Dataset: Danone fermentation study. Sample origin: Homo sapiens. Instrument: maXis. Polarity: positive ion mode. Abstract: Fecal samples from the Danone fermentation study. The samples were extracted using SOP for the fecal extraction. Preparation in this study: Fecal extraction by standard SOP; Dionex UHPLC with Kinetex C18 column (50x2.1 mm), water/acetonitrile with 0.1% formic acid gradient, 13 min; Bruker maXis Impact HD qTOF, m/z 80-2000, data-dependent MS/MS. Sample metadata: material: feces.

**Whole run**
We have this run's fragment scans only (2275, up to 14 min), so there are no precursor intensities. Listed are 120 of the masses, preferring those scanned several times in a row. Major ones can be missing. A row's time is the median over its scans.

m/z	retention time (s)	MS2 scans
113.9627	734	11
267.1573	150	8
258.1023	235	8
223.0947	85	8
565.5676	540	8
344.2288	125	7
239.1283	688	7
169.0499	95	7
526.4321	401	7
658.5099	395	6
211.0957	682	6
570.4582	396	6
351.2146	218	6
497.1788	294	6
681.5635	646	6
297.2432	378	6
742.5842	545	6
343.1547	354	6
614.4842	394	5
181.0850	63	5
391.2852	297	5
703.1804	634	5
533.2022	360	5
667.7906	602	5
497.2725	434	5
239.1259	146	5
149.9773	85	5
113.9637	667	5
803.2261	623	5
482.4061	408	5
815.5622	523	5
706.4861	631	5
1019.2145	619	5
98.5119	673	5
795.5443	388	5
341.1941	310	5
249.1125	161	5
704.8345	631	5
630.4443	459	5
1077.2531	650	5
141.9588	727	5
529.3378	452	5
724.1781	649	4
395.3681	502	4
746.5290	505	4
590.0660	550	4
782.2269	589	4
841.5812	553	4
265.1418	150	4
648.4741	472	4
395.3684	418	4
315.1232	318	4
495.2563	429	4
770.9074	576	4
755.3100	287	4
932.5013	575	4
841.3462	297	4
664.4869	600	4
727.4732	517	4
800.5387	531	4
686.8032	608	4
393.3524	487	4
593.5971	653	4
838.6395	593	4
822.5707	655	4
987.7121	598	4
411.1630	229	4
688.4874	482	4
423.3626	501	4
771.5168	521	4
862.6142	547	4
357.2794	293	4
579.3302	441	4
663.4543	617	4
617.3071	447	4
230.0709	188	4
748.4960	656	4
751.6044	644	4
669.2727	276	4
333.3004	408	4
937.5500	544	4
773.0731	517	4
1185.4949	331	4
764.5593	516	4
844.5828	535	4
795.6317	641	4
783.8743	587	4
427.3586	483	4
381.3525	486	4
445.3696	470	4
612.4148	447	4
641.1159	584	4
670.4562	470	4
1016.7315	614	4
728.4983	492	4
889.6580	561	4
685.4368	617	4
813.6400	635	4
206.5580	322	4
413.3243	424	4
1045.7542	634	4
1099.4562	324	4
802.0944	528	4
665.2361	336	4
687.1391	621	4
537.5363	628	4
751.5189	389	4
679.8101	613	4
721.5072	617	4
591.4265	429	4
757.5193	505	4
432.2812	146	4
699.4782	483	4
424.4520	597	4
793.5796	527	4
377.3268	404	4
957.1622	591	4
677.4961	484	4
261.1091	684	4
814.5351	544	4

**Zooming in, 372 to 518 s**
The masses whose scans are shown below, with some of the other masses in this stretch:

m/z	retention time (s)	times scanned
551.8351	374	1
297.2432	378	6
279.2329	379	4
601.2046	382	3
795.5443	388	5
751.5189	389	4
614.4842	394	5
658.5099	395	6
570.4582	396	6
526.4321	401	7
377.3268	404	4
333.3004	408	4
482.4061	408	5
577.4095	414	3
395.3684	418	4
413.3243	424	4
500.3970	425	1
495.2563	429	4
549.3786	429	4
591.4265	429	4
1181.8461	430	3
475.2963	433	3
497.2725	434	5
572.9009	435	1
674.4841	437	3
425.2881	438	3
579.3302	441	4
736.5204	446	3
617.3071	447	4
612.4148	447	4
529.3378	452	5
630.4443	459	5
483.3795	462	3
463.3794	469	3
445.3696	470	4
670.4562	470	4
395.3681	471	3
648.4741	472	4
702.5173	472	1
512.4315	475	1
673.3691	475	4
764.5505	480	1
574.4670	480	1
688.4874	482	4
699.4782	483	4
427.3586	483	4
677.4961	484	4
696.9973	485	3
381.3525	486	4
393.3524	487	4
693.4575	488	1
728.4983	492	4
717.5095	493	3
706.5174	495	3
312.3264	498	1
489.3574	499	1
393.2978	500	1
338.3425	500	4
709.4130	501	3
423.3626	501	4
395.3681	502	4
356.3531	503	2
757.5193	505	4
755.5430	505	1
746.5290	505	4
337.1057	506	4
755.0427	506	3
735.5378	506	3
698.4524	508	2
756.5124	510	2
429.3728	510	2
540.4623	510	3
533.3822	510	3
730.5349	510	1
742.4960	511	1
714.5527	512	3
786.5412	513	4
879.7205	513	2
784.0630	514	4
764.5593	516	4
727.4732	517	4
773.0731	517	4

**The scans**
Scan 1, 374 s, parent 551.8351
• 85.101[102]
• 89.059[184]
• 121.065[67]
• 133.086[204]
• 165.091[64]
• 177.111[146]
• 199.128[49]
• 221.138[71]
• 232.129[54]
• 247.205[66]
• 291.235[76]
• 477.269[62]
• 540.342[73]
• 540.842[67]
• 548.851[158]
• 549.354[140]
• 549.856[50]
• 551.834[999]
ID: Small ions: 133.086 C6H13O3+, 121.065 C8H9O+, 89.059 C4H9O2+, 85.101 C6H13+. Possible markers: 133.086 (polyethylene glycol unit), 89.059 (polyethylene glycol unit).

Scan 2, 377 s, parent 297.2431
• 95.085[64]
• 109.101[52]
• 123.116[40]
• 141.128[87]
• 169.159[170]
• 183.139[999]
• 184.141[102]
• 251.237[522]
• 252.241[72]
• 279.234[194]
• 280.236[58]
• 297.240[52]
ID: Ion formula probably C18H33O3+. A better scan would help confirm this. Confidence 0.88.
Assigned peaks:
- 95.085 C7H11+
- 109.101 C8H13+ (C10H20O3 lost)
- 141.128 C9H17O+ (C9H16O2 lost)
- 183.139 C11H19O2+ (C7H14O lost)
- 251.237 C17H31O+ (CH2O2 lost)
- 297.240 precursor

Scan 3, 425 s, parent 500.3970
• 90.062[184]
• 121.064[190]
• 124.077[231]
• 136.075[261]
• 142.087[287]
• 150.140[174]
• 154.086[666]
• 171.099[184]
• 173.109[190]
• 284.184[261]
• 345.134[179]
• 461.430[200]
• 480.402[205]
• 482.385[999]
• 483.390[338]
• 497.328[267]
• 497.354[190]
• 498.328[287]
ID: Neutral losses: H2O to 482.385. Small ions: 142.087 C7H12NO2+.

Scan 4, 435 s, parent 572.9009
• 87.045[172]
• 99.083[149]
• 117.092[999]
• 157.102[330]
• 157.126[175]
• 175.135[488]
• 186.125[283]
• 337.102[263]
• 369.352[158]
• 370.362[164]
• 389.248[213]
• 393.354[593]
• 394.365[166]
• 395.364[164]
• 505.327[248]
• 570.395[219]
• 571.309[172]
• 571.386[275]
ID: Small ions: 157.102 C12H13+, 117.092 C6H13O2+, 87.045 C4H7O2+.

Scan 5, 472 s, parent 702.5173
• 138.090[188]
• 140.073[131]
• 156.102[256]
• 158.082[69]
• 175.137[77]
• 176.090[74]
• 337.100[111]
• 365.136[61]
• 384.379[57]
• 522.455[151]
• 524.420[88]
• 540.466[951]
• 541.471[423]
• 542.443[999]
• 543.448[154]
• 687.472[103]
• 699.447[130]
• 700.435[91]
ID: Neutral losses: C6H10O5 to 540.466, C6H12O6 to 522.455. Small ions: 158.082 C7H12NO3+, 156.102 C8H14NO2+.

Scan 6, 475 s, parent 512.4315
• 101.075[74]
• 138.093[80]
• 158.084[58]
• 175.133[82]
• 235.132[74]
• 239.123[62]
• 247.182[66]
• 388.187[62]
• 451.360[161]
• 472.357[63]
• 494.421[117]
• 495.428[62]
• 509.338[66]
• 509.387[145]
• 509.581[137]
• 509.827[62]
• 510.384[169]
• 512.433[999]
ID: Ion formula probably C30H58NO5+.

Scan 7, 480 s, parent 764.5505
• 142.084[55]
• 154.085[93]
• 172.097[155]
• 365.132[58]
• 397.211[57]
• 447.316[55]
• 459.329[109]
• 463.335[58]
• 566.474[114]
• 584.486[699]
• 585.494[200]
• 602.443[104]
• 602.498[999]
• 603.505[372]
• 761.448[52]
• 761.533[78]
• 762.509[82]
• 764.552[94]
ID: Ion formula probably C38H79NNaO12+. This ion alone may not settle the call. Confidence 0.86.
Assigned peaks:
- 142.084 C5H13NNaO2+
- 172.097 C8H14NO3+
- 459.329 C23H48NaO7+
- 566.474 C32H65NNaO5+ (C6H14O7 lost)
- 584.486 C32H67NNaO6+ (C6H12O6 lost)
- 602.498 C34H68NO7+
- 764.552 precursor

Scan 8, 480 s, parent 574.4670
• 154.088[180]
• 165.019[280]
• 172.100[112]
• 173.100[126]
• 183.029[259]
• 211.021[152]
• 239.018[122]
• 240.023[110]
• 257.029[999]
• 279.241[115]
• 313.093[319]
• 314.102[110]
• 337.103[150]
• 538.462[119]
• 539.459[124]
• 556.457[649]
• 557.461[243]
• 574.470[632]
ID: Neutral losses: H2O to 556.457.

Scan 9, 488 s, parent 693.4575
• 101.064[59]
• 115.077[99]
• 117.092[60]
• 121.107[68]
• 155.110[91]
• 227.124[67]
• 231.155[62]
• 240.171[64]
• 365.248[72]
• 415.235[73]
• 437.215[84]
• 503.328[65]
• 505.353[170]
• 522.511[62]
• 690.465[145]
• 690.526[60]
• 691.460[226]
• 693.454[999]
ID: Ion formula probably C37H66NaO10+. A better scan would help confirm this.

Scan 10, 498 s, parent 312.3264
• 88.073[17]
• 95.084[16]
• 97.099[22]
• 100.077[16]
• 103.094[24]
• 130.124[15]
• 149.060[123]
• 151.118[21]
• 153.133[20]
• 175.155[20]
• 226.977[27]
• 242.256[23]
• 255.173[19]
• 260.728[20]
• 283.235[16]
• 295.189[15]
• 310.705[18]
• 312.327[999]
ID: Ion formula probably C20H42NO+. A better scan would help confirm this.

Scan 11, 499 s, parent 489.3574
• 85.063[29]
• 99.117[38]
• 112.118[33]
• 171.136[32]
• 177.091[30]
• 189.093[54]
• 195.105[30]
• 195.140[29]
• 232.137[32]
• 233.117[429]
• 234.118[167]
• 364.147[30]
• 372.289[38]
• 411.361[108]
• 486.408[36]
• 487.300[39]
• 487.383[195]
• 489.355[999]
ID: Ion formula probably C30H49O5+. Confidence 0.87.
Assigned peaks:
- 99.117 C7H15+
- 177.091 C11H13O2+
- 233.117 C14H17O3+
- 411.361 C29H47O+ (CH2O4 lost)
- 489.355 precursor

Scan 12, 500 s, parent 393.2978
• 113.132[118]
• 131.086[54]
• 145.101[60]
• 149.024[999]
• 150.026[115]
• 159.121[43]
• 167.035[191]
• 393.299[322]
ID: Ion formula probably C24H41O4+. A better scan would help confirm this.

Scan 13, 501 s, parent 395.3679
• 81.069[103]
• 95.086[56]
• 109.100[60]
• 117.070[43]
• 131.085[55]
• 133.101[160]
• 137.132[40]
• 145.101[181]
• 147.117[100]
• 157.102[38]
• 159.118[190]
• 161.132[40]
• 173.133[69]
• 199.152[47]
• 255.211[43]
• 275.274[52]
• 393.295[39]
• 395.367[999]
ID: Ion formula probably C29H47+. Confidence 0.88. Class: Steroids and steroid derivatives.
Possible structures (probability):
- 0.19 Ikshusterol, CCC(CCC(C)C1CCC2C3C(O)C=C4CC(O)CCC4(C)C3CCC12C)C(C)C as [M+H-2H2O]+
- 0.04 Stigmast-4-ene-3,6-diol, CCC(CCC(C)C1CCC2C3CC(O)C4=CC(O)CCC4(C)C3CCC12C)C(C)C as [M+H-2H2O]+
- 0.04 CCC(CCC(C)C1CCC2C3C=CC4=CC=CCC4(C)C3CCC12C)C(C)C as [M+H]+
- 0.73 not listed
Assigned peaks:
- 95.086 C7H11+
- 109.100 C8H13+
- 117.070 C9H9+
- 131.085 C10H11+
- 133.101 C10H13+
- 137.132 C10H17+
- 145.101 C11H13+
- 147.117 C11H15+
- 161.132 C12H17+
- 173.133 C13H17+
- 255.211 C19H27+ (C10H20 lost)
- 275.274 C20H35+ (C9H12 lost)
- 395.367 precursor

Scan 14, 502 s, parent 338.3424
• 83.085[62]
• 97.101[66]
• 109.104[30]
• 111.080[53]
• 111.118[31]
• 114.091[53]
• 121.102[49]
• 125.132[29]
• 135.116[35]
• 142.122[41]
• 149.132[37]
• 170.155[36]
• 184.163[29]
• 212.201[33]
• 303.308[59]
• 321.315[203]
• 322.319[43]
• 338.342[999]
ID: Tentatively the lipid FA 22:1 amide (C22H43NO, [M+H]+). Confidence 0.57.
Assigned peaks:
- 83.085 C6H11+
- 97.101 C7H13+
- 111.080 C7H11O+
- 114.091 C6H12NO+
- 121.102 C9H13+
- 125.132 C9H17+
- 135.116 C10H15+
- 142.122 C8H16NO+ (C14H28 lost)
- 149.132 C11H17+
- 212.201 C13H26NO+ (C9H18 lost)
- 321.315 C22H41O+ (NH3 lost)
- 338.342 precursor

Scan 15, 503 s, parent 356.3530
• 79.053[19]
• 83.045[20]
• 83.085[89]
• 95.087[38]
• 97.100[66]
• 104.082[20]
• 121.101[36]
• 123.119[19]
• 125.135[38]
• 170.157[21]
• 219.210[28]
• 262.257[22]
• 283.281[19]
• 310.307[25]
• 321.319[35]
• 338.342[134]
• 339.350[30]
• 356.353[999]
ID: Composition C22H46NO2+; not identified further.

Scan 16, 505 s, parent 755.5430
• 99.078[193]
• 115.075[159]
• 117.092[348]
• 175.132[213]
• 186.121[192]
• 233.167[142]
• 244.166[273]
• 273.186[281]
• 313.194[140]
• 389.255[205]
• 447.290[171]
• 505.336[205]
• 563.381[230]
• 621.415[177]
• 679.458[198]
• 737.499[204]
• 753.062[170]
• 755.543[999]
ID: Small ions: 117.092 C6H13O2+.

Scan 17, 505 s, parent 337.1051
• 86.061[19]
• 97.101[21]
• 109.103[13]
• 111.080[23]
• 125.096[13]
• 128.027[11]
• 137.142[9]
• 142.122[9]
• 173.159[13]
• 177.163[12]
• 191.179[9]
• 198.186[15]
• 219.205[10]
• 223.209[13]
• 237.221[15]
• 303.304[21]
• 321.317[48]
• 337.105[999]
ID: Small ions: 97.101 C7H13+, 86.061 C4H8NO+.

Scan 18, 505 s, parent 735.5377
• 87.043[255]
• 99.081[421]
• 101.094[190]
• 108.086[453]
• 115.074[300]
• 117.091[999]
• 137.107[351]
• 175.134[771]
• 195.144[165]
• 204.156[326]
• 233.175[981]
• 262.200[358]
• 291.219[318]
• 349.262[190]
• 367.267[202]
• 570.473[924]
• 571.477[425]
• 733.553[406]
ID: Small ions: 137.107 C8H13N2+, 117.091 C6H13O2+, 99.081 C6H11O+, 87.043 C4H7O2+.

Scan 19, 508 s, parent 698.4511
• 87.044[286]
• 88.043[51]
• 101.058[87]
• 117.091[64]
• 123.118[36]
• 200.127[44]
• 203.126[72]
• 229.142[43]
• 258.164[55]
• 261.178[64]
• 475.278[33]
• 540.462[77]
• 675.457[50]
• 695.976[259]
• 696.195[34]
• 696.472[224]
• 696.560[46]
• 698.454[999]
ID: Small ions: 123.118 C9H15+, 87.044 C4H7O2+.

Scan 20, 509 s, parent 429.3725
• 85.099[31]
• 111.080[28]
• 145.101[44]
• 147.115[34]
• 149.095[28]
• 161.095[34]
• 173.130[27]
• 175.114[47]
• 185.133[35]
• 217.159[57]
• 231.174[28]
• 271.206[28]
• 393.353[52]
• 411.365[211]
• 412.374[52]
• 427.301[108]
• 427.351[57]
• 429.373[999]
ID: Ion formula probably C29H49O2+.

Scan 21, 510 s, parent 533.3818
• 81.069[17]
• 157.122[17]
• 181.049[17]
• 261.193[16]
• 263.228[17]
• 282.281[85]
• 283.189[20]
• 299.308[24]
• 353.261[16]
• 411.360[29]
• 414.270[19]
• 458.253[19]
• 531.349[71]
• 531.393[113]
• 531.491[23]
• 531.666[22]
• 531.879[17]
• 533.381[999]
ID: Small ions: 157.122 C9H17O2+, 81.069 C6H9+.

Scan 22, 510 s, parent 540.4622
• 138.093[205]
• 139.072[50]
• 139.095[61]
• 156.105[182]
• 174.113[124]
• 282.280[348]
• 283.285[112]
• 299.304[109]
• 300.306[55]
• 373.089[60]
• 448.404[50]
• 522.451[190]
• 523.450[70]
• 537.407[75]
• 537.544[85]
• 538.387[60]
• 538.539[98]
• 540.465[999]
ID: Likely the lipid Cer 32:2;O4 (C32H61NO5, [M+H]+).

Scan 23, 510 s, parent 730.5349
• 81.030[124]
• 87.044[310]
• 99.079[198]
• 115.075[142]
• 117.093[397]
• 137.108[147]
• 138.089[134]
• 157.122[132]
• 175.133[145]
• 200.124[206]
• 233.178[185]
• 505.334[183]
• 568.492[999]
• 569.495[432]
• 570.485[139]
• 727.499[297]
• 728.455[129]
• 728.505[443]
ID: Small ions: 137.108 C8H13N2+, 115.075 C6H11O2+, 87.044 C4H7O2+.

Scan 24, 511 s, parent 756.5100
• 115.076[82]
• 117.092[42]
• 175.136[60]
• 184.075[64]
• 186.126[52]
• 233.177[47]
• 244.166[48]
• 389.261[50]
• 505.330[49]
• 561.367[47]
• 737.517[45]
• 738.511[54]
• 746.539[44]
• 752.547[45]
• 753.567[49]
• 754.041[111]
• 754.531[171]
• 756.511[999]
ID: Small ions: 115.076 C6H11O2+.

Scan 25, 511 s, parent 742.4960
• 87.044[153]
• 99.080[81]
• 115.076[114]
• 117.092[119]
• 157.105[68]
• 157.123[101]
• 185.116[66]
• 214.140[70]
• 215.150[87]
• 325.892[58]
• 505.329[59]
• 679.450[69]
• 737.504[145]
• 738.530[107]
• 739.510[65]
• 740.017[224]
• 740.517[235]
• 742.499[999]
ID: Small ions: 157.123 C9H17O2+, 117.092 C6H13O2+, 115.076 C6H11O2+, 87.044 C4H7O2+.

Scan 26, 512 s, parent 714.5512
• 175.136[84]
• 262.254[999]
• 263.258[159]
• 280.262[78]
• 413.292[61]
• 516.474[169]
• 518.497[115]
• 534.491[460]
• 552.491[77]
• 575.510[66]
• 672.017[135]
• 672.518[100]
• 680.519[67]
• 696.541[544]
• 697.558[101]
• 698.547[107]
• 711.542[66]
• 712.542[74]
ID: Likely the lipid HexCer 34:2;O3 (C40H75NO9, [M+H]+). Confidence 0.75.
Assigned peaks:
- 262.254 C18H32N+
- 280.262 C18H34NO+
- 696.541 C40H74NO8+ (H2O lost)

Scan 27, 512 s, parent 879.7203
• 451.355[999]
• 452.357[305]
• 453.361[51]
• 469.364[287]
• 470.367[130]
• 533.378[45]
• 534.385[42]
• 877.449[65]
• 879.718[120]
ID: Ion formula probably C58H96NaO4+. Confidence 0.88. Class: Steroids and steroid derivatives.
Assigned peaks:
- 469.364 C29H50NaO3+
- 879.718 precursor

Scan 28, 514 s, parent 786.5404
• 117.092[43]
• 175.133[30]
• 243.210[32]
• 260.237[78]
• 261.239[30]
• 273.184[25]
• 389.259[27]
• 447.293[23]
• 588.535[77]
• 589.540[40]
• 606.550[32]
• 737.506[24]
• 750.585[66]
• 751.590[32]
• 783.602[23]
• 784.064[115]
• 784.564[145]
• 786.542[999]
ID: Ion formula probably C46H77NO7P+. A better scan would help confirm this.

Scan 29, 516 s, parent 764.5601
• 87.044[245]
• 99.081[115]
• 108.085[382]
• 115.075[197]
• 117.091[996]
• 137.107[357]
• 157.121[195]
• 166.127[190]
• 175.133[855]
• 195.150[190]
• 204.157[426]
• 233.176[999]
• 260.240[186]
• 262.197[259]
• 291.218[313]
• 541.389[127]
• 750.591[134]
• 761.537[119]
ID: Tentatively the lipid PC O-36:6 (C44H78NO7P, [M+H]+). A better scan would help confirm this. Confidence 0.69.
Assigned peaks:
- 87.044 C4H7O2+
- 99.081 C6H11O+
- 115.075 C6H11O2+
- 117.091 C6H13O2+
- 175.133 C9H19O3+
- 233.176 C15H23NO+•
- 291.218 C18H29NO2+•

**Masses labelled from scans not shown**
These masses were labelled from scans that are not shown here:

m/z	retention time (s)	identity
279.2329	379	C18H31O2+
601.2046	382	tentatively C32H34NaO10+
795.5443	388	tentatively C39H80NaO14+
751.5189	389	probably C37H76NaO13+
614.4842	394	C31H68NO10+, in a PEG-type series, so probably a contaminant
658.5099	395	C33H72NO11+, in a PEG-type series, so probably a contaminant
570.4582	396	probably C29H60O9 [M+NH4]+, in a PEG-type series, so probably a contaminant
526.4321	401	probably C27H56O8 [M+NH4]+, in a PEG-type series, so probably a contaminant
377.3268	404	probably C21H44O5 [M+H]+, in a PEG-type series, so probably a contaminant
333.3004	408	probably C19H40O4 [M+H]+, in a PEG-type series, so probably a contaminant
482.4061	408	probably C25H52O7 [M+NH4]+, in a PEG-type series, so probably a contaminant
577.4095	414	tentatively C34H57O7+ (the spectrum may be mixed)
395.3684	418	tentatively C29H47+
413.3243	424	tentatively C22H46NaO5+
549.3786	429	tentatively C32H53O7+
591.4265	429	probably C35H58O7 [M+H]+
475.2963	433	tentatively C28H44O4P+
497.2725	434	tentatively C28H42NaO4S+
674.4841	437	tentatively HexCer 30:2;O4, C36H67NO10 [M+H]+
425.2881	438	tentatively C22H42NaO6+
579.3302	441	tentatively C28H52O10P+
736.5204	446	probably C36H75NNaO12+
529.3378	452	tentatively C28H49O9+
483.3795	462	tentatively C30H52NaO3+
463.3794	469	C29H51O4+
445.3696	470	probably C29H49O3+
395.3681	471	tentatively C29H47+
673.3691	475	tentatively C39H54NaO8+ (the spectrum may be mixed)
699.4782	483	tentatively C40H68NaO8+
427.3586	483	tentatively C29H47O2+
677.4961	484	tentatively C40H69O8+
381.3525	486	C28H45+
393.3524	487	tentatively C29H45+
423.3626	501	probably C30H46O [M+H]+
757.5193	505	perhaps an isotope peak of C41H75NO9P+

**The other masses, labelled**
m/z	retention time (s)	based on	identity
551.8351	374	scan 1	unknown
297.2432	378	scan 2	tentatively C18H33O3+
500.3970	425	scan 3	unknown
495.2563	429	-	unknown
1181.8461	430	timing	probably [2M+H]+ of the molecule that gives 591.4265 (C35H58O7)
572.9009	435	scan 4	unknown
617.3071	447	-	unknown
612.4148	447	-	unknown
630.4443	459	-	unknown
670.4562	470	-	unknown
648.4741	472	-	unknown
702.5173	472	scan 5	unknown
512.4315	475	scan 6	tentatively C30H58NO5+
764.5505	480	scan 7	tentatively C38H79NNaO12+
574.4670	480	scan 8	unknown
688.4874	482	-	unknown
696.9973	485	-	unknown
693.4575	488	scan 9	tentatively C37H66NaO10+
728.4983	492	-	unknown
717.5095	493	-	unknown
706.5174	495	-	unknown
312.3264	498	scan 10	tentatively C20H42NO+
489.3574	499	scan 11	tentatively C30H49O5+
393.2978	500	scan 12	tentatively C24H41O4+
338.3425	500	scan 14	tentatively FA 22:1 amide, C22H43NO [M+H]+, usually a lab contaminant
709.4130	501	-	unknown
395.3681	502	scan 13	tentatively C29H47+
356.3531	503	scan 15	probably C22H46NO2+
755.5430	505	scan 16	unknown
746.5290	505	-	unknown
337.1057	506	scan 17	unknown
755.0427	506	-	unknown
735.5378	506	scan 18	unknown
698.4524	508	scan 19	unknown
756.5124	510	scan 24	unknown
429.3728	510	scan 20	tentatively C29H49O2+
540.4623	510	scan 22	likely Cer 32:2;O4, C32H61NO5 [M+H]+
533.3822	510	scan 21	unknown
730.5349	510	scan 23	unknown
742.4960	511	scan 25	unknown
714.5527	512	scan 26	likely HexCer 34:2;O3, C40H75NO9 [M+H]+
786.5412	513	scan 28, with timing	tentatively C46H77NO7P+, though it may just be [M+Na]+ of the molecule that gives 764.5593 (tentatively PC O-36:6)
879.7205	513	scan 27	tentatively C58H96NaO4+
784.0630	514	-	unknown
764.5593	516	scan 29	tentatively PC O-36:6, C44H78NO7P [M+H]+
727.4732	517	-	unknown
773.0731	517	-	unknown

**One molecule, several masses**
- At 429 s, 2 masses probably come from one molecule, C35H58O7: 591.4265 [M+H]+ and 1181.8461 [2M+H]+.